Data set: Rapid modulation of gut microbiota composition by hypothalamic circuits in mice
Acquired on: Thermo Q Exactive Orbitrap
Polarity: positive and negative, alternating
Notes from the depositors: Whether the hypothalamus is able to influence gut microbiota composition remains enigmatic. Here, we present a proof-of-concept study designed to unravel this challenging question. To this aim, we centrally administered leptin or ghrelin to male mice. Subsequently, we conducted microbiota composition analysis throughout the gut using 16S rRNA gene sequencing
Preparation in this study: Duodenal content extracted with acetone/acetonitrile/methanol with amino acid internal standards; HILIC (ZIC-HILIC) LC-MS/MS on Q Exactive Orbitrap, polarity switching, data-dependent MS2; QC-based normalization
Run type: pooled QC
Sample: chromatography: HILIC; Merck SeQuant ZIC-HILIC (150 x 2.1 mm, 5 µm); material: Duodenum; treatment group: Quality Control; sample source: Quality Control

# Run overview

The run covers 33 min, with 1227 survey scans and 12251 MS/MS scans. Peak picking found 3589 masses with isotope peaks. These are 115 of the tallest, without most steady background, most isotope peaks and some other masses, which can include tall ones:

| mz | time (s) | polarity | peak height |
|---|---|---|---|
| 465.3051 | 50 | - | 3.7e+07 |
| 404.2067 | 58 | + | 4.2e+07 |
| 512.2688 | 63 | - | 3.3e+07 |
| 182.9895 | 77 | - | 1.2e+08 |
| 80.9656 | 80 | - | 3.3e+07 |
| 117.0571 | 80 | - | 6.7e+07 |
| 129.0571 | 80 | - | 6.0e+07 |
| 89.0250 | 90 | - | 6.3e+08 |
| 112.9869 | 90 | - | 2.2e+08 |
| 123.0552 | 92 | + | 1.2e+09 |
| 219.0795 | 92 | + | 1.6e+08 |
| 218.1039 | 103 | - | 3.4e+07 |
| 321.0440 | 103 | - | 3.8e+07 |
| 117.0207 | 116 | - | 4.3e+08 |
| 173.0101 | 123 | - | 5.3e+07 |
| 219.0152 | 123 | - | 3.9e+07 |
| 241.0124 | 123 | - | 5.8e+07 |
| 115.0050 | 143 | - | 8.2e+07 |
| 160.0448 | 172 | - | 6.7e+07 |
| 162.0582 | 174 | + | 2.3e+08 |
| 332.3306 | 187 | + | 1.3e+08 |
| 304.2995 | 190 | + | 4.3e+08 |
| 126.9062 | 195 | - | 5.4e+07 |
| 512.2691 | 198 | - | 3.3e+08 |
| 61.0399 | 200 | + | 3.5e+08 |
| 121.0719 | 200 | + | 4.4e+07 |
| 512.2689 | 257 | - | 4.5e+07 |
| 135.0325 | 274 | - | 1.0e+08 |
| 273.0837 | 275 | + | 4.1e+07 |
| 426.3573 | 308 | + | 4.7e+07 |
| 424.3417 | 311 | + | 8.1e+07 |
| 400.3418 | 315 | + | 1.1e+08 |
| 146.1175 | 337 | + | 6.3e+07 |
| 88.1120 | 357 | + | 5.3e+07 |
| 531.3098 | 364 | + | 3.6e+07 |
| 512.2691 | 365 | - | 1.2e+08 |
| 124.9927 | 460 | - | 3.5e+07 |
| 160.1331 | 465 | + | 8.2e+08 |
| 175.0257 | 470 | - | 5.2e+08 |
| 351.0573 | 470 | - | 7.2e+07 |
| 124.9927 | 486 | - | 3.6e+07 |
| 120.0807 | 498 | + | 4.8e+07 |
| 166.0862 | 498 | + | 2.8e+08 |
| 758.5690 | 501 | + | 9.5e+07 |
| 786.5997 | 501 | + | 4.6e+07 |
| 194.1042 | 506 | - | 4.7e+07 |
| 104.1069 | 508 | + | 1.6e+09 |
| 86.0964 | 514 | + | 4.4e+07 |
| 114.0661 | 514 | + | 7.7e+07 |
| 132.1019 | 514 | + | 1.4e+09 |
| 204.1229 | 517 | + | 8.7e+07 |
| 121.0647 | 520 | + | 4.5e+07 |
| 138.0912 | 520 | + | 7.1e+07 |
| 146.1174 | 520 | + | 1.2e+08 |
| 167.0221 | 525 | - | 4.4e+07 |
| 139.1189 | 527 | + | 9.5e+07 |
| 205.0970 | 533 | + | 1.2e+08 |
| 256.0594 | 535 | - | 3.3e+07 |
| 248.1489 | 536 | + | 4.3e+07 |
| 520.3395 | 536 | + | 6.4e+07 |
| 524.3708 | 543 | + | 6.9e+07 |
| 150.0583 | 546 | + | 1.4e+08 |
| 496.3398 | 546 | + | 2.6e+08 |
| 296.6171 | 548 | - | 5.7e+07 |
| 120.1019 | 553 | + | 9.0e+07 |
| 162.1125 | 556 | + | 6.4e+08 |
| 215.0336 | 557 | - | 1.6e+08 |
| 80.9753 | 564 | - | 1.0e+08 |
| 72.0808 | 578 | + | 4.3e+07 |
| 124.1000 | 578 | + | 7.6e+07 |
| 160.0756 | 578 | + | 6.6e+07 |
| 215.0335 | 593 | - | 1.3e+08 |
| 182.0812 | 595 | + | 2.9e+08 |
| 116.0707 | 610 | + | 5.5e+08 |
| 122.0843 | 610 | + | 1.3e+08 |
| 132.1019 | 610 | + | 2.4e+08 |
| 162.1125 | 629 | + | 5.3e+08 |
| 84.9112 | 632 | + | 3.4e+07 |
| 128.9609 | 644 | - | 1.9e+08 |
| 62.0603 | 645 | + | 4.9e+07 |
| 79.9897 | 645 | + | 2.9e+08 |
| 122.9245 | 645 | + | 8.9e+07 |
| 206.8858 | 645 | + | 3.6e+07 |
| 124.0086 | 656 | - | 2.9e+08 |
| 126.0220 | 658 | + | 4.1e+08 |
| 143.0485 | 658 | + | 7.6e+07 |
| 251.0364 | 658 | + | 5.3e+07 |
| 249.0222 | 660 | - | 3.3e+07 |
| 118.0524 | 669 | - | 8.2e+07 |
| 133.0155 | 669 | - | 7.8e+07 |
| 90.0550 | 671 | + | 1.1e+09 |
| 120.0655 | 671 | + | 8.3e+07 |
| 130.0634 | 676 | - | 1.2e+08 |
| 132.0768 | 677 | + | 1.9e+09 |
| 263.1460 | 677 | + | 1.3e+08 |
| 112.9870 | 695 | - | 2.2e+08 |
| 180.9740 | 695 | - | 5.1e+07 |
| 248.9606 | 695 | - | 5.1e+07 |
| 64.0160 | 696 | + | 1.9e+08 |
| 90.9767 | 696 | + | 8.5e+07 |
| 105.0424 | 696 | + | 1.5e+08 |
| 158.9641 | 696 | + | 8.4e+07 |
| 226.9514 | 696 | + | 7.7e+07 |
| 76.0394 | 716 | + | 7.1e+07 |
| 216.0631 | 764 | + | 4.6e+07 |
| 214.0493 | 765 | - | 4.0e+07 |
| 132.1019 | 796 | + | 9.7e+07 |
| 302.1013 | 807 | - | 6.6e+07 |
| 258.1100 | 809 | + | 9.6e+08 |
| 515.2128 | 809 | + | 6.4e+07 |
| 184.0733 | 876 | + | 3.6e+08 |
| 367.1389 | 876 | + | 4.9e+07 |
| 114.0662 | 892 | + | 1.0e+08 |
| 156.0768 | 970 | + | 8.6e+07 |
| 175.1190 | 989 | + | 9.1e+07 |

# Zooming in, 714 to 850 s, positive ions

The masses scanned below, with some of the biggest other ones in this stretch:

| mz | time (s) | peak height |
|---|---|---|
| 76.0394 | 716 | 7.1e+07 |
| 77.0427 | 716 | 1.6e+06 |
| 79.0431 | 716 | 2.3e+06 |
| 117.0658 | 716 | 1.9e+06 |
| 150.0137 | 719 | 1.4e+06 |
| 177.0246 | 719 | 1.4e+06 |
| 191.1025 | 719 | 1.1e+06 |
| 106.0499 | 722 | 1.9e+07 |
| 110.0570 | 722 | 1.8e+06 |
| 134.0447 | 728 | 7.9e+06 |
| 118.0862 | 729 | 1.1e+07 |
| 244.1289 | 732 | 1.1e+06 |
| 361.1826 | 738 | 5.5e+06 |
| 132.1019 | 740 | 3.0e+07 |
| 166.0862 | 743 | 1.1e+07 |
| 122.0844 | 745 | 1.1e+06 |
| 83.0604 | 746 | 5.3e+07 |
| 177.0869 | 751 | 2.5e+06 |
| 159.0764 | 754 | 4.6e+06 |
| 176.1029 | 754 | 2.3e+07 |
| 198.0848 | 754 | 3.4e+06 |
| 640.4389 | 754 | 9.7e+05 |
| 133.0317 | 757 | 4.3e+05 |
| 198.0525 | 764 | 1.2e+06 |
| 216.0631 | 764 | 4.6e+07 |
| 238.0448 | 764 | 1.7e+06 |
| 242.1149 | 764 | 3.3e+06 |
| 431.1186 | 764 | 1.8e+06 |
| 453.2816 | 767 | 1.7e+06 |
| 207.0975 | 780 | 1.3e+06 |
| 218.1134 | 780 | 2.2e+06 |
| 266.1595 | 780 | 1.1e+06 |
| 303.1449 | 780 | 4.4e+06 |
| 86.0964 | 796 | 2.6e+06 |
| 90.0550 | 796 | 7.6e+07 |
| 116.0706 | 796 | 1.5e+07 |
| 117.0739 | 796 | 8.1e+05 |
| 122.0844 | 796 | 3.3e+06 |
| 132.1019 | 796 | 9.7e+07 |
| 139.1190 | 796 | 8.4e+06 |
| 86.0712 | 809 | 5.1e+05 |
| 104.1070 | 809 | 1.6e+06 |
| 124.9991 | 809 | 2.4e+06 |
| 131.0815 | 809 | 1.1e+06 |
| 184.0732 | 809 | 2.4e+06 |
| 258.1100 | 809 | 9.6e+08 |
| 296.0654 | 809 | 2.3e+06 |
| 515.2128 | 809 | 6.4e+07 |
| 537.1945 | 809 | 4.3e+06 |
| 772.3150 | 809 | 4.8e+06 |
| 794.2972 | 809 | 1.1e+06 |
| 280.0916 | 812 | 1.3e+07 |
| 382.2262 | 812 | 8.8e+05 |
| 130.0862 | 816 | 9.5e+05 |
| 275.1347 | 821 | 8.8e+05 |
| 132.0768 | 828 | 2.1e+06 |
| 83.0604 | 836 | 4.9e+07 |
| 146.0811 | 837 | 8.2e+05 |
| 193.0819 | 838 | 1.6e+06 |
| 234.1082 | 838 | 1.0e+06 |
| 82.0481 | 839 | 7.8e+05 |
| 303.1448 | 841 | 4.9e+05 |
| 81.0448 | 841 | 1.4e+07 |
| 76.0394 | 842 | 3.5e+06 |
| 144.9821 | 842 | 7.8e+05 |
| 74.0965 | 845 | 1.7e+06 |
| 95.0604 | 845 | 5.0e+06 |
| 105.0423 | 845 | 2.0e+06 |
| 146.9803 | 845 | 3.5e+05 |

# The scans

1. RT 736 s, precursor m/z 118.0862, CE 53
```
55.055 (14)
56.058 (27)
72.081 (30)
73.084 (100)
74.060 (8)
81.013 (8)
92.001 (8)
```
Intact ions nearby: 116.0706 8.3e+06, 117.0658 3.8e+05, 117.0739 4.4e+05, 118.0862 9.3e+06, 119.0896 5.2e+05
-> Composition C5H12NO2+; not identified further. Some main peaks are unassigned, so the spectrum may be mixed.

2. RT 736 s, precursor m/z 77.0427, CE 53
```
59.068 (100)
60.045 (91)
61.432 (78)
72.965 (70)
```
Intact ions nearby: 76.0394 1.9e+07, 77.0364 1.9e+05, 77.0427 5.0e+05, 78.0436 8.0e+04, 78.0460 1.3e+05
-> Composition C2H6NO2+; not identified further. The selected precursor is its M+1 isotope peak.

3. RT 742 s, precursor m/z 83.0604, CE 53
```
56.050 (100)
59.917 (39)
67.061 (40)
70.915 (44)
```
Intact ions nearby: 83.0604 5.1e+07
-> Composition C4H7N2+; not identified further. Possibly formed in the source. Some main peaks are unassigned, so the spectrum may be mixed.

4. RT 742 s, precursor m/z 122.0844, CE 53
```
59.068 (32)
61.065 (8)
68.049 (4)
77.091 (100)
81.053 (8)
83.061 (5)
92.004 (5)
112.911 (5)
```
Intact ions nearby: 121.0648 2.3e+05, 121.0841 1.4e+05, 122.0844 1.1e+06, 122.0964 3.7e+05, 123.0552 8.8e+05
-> Low-mass fragments fit 83.061 C4H7N2+.

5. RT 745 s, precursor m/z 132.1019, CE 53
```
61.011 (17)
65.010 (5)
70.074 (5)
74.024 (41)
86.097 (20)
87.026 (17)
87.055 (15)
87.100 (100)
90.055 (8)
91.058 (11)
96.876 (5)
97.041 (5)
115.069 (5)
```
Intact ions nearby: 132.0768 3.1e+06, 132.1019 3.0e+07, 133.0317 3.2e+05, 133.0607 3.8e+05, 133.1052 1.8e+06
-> C6H14NO2+; most likely C6H13NO2 as [M+H]+. No structure assigned. Some main peaks are unassigned, so the spectrum may be mixed.

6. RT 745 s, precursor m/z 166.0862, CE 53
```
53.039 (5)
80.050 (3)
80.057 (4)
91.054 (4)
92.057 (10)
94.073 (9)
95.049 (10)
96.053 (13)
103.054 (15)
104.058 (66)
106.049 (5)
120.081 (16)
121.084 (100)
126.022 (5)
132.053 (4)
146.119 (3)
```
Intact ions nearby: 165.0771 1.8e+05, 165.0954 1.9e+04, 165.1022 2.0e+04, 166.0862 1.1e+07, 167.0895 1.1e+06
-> Composition C9H12NO2+; not identified further. Some main peaks are unassigned, so the spectrum may be mixed.

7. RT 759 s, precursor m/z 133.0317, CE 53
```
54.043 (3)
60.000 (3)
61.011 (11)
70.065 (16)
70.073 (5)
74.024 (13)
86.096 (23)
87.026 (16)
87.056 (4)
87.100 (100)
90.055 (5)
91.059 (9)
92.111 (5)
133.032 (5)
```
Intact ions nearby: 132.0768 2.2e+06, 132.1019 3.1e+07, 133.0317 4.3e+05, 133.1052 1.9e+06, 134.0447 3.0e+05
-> Unknown. The spectrum may be mixed.

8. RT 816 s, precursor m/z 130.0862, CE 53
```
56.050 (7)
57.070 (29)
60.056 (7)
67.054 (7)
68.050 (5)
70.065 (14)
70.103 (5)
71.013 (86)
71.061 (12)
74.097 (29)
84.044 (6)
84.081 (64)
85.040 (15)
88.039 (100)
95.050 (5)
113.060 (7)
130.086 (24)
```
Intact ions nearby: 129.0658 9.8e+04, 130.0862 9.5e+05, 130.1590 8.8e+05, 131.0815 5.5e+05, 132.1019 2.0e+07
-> C6H12NO2+; most likely C6H11NO2 as [M+H]+. No structure assigned. The spectrum may be mixed.
Peak formulas, by exact mass:
- 56.050 C3H6N+ loss of C3H6O2
- 57.070 C4H9+ loss of C2H3NO2
- 67.054 C5H7+ loss of CH5NO2
- 68.050 C4H6N+ loss of C2H6O2
- 70.065 C4H8N+ loss of C2H4O2
- 71.013 C3H3O2+ loss of C3H9N
- 74.097 C4H12N+ loss of C2O2
- 84.044 C4H6NO+ loss of C2H6O
- 84.081 C5H10N+ loss of CH2O2
- 88.039 C3H6NO2+ loss of C3H6
- 95.050 C6H7O+ loss of H2O + NH3
- 113.060 C6H9O2+ loss of NH3
- 130.086 C6H12NO2+ (precursor)

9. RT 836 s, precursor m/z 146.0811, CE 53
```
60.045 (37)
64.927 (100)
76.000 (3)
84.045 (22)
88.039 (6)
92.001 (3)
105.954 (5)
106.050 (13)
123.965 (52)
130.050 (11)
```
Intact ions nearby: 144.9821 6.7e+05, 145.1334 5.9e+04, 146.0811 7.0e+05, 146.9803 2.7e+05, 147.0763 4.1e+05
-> C6H12NO3+; most likely C6H11NO3 as [M+H]+. No structure assigned. Some main peaks are unassigned, so the spectrum may be mixed.

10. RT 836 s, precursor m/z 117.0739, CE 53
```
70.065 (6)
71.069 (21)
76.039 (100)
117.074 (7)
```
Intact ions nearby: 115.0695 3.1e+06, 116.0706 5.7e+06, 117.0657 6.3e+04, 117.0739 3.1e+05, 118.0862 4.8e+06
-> [M+H]+ of C5H9NO2, probably Proline, O=C(O)C1CCCN1. Class: Carboxylic acids and derivatives. The selected precursor is its M+1 isotope peak.

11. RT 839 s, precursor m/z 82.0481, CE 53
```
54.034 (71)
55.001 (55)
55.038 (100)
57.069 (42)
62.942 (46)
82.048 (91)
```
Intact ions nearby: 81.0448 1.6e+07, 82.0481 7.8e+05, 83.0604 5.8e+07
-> Composition C4H5N2+; not identified further. The selected precursor is its M+1 isotope peak.

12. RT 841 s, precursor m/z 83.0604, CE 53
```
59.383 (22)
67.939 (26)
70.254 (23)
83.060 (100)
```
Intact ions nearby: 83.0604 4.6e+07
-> Composition C4H7N2+; not identified further. This scan alone may not settle the call.

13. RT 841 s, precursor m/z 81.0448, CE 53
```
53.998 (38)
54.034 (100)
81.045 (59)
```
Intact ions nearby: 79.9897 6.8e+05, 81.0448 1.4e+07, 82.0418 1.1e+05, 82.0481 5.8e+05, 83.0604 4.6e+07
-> C4H5N2+; most likely C4H4N2 as [M+H]+. No structure assigned.
Peak formulas, by exact mass:
- 54.034 C3H4N+ loss of HCN
- 81.045 C4H5N2+ (precursor)

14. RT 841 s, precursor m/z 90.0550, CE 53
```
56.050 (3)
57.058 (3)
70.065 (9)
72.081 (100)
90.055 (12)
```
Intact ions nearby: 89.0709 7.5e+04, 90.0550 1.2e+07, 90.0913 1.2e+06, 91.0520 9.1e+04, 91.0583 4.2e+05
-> Composition C3H8NO2+; not identified further. Some main peaks are unassigned, so the spectrum may be mixed.

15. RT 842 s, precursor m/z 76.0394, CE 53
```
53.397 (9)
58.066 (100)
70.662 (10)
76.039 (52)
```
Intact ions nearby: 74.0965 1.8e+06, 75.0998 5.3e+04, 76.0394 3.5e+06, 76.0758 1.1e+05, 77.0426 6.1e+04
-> Best ion formula, uncertain: C2H6NO2+. This scan alone may not settle the call. Some main peaks are unassigned, so the spectrum may be mixed.

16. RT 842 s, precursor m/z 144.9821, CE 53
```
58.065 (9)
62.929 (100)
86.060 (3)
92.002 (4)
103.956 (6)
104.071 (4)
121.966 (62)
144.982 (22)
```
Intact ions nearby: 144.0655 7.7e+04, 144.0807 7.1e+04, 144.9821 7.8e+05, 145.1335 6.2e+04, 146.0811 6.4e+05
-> Likely inorganic or metal-containing ion.

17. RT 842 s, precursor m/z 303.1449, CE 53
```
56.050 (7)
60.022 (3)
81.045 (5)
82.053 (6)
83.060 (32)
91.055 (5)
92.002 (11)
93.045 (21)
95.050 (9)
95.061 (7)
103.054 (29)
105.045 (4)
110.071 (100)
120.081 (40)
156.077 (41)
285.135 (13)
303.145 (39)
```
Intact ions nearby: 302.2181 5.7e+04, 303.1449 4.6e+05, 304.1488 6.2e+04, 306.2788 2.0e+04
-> C15H19N4O3+; most likely C15H18N4O3 as [M+H]+. No structure assigned. Class: Carboxylic acids and derivatives.
Peak formulas, by exact mass:
- 56.050 C3H6N+
- 81.045 C4H5N2+
- 83.060 C4H7N2+
- 91.055 C7H7+
- 93.045 C5H5N2+
- 95.050 C6H7O+
- 95.061 C5H7N2+
- 103.054 C8H7+
- 105.045 C6H5N2+
- 110.071 C5H8N3+
- 120.081 C8H10N+
- 156.077 C6H10N3O2+
- 285.135 C15H17N4O2+ loss of H2O
- 303.145 C15H19N4O3+ (precursor)
Possible structures for C15H18N4O3 [M+H]+ (probability):
- Histidinyl-Phenylalanine, NC(Cc1cnc[nH]1)C(=O)NC(Cc1ccccc1)C(=O)O 0.24
- something else 0.76

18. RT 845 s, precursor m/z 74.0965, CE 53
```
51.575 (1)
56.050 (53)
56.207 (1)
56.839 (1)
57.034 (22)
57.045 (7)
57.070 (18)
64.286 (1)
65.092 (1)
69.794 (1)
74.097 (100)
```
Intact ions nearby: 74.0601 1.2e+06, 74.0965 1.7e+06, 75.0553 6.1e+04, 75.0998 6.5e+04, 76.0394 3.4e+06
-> Best ion formula, uncertain: C4H12N+.

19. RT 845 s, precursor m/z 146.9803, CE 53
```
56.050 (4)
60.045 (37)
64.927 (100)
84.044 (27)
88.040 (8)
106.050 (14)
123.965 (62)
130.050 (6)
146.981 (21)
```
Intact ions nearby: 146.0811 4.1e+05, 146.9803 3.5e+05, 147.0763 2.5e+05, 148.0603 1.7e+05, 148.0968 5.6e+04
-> Likely inorganic or metal-containing ion.

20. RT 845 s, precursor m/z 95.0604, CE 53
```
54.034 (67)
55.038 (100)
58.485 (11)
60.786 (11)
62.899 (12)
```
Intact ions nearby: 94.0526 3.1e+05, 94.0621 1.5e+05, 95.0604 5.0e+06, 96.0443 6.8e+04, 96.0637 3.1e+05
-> Best ion formula, uncertain: C5H7N2+. Some main peaks are unassigned, so the spectrum may be mixed.

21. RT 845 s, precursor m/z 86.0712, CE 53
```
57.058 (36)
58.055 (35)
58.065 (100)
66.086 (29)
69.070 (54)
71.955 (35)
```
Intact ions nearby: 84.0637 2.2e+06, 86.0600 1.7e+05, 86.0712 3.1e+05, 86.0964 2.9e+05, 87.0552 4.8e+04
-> C3H8N3+; most likely C3H7N3 as [M+H]+. No structure assigned. The spectrum may be mixed.

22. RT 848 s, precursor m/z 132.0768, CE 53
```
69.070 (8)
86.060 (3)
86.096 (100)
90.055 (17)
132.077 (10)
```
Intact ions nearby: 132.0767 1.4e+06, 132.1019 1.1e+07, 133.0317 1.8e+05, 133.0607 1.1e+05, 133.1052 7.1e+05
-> Composition C4H10N3O2+; not identified further. Some main peaks are unassigned, so the spectrum may be mixed. The spectrum may be mixed.

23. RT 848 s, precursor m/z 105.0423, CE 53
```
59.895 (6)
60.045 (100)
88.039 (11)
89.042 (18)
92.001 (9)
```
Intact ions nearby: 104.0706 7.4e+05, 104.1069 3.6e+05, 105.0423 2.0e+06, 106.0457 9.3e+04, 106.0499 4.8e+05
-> Composition C4H6N2Na+; not identified further. Another ion of the same compound would help confirm this. Some main peaks are unassigned, so the spectrum may be mixed.

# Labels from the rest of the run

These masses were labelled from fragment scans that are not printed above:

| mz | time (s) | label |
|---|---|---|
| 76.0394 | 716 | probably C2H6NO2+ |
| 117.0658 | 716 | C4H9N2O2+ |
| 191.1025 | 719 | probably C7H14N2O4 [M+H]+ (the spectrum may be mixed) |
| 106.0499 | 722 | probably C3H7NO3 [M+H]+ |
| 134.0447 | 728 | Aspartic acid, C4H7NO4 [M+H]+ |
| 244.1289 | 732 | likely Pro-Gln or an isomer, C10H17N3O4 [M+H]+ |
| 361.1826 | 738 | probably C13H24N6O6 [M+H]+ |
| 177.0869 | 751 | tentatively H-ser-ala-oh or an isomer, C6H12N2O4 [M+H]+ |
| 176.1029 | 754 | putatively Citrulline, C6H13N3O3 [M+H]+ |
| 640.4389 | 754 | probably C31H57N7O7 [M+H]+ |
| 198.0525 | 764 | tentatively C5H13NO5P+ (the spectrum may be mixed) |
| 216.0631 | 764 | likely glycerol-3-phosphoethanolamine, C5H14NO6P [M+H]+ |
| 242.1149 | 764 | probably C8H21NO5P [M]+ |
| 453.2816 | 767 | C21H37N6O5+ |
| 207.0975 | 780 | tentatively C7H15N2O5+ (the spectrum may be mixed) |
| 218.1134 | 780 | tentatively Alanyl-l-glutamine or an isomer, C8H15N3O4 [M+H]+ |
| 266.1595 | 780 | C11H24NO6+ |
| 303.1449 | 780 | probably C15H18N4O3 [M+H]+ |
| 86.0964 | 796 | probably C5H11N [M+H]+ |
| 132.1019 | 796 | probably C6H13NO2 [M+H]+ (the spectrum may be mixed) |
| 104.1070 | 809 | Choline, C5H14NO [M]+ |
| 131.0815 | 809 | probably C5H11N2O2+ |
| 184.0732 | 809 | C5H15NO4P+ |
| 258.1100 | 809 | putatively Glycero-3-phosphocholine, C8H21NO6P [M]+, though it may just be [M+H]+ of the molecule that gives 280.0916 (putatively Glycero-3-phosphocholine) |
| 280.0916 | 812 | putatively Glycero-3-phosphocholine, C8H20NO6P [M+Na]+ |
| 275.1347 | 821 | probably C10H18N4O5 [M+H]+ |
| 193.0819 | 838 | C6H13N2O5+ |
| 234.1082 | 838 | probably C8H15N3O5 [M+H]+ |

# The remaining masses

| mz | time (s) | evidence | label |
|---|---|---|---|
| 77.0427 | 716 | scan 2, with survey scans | probably an isotope peak of 76.0394 |
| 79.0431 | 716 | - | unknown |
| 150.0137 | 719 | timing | probably [M+2Na-H]+ of the molecule that gives 106.0499 (C3H7NO3) |
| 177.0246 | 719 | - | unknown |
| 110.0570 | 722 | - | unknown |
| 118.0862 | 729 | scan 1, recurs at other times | probably C5H12NO2+ (the spectrum may be mixed) (perhaps background, or a peak's tail) |
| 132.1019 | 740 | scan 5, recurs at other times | probably C6H13NO2 [M+H]+ (the spectrum may be mixed) (perhaps background, or a peak's tail) |
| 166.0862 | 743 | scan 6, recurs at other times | probably C9H12NO2+ (the spectrum may be mixed) (perhaps background, or a peak's tail) |
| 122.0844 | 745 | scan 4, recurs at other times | unknown (perhaps background, or a peak's tail) |
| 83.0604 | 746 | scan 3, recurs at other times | probably C4H7N2+ (the spectrum may be mixed) (perhaps background, or a peak's tail) |
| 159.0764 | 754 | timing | probably [M+H-NH3]+ of the molecule that gives 176.1029 (putatively Citrulline) |
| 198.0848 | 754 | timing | probably [M+Na]+ of the molecule that gives 176.1029 (putatively Citrulline) |
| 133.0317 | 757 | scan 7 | unknown |
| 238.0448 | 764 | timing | probably [M+Na]+ of the molecule that gives 216.0631 (likely glycerol-3-phosphoethanolamine) |
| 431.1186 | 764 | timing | probably [2M+H]+ of the molecule that gives 216.0631 (likely glycerol-3-phosphoethanolamine) |
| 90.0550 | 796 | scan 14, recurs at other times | probably C3H8NO2+ (the spectrum may be mixed) (perhaps background, or a peak's tail) |
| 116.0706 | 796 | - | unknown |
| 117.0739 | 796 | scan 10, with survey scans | probably an isotope peak of 116.0706 |
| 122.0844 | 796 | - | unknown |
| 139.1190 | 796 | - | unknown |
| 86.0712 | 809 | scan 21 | probably C3H7N3 [M+H]+ (the spectrum may be mixed) |
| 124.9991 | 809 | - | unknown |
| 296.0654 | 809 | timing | probably [M+K]+ of the molecule that gives 280.0916 (putatively Glycero-3-phosphocholine) |
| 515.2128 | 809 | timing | probably [2M+H]+ of the molecule that gives 280.0916 (putatively Glycero-3-phosphocholine) |
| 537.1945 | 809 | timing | probably [2M+Na]+ of the molecule that gives 280.0916 (putatively Glycero-3-phosphocholine) |
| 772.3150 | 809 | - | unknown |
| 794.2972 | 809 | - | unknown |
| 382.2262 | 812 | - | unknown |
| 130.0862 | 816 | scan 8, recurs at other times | probably C6H11NO2 [M+H]+ (the spectrum may be mixed) (perhaps background, or a peak's tail) |
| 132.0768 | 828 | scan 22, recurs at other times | probably C4H10N3O2+ (the spectrum may be mixed) (perhaps background, or a peak's tail) |
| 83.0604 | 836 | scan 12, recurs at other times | probably C4H7N2+ (perhaps background, or a peak's tail) |
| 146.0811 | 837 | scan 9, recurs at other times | probably C6H11NO3 [M+H]+ (the spectrum may be mixed) (perhaps background, or a peak's tail) |
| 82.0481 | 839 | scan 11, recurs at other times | perhaps an isotope peak of C4H5N2+ (perhaps background, or a peak's tail) |
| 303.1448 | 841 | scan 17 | probably C15H18N4O3 [M+H]+ |
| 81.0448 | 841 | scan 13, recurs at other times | probably C4H4N2 [M+H]+ (perhaps background, or a peak's tail) |
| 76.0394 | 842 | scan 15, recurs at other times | tentatively C2H6NO2+ (the spectrum may be mixed) (perhaps background, or a peak's tail) |
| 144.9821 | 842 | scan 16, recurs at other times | probably an inorganic or metal-containing ion (perhaps background, or a peak's tail) |
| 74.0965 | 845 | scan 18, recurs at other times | tentatively C4H12N+ (perhaps background, or a peak's tail) |
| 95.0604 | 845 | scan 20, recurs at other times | tentatively C5H7N2+ (the spectrum may be mixed) (perhaps background, or a peak's tail) |
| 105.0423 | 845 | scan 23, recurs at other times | probably C4H6N2Na+ (the spectrum may be mixed) (perhaps background, or a peak's tail) |
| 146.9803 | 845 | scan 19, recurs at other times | probably an inorganic or metal-containing ion (perhaps background, or a peak's tail) |

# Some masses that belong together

- At 722 s, 2 masses probably come from one molecule, C3H7NO3: 106.0499 [M+H]+ and 150.0137 [M+2Na-H]+.
- At 754 s, 3 masses probably come from one molecule, putatively Citrulline (C6H13N3O3): 176.1029 [M+H]+, 198.0848 [M+Na]+ and 159.0764 [M+H-NH3]+.
- At 764 s, 3 masses probably come from one molecule, likely glycerol-3-phosphoethanolamine (C5H14NO6P): 216.0631 [M+H]+, 238.0448 [M+Na]+ and 431.1186 [2M+H]+.
- At 812 s, 4 masses probably come from one molecule, putatively Glycero-3-phosphocholine (C8H20NO6P): 280.0916 [M+Na]+, 296.0654 [M+K]+, 515.2128 [2M+H]+ and 537.1945 [2M+Na]+.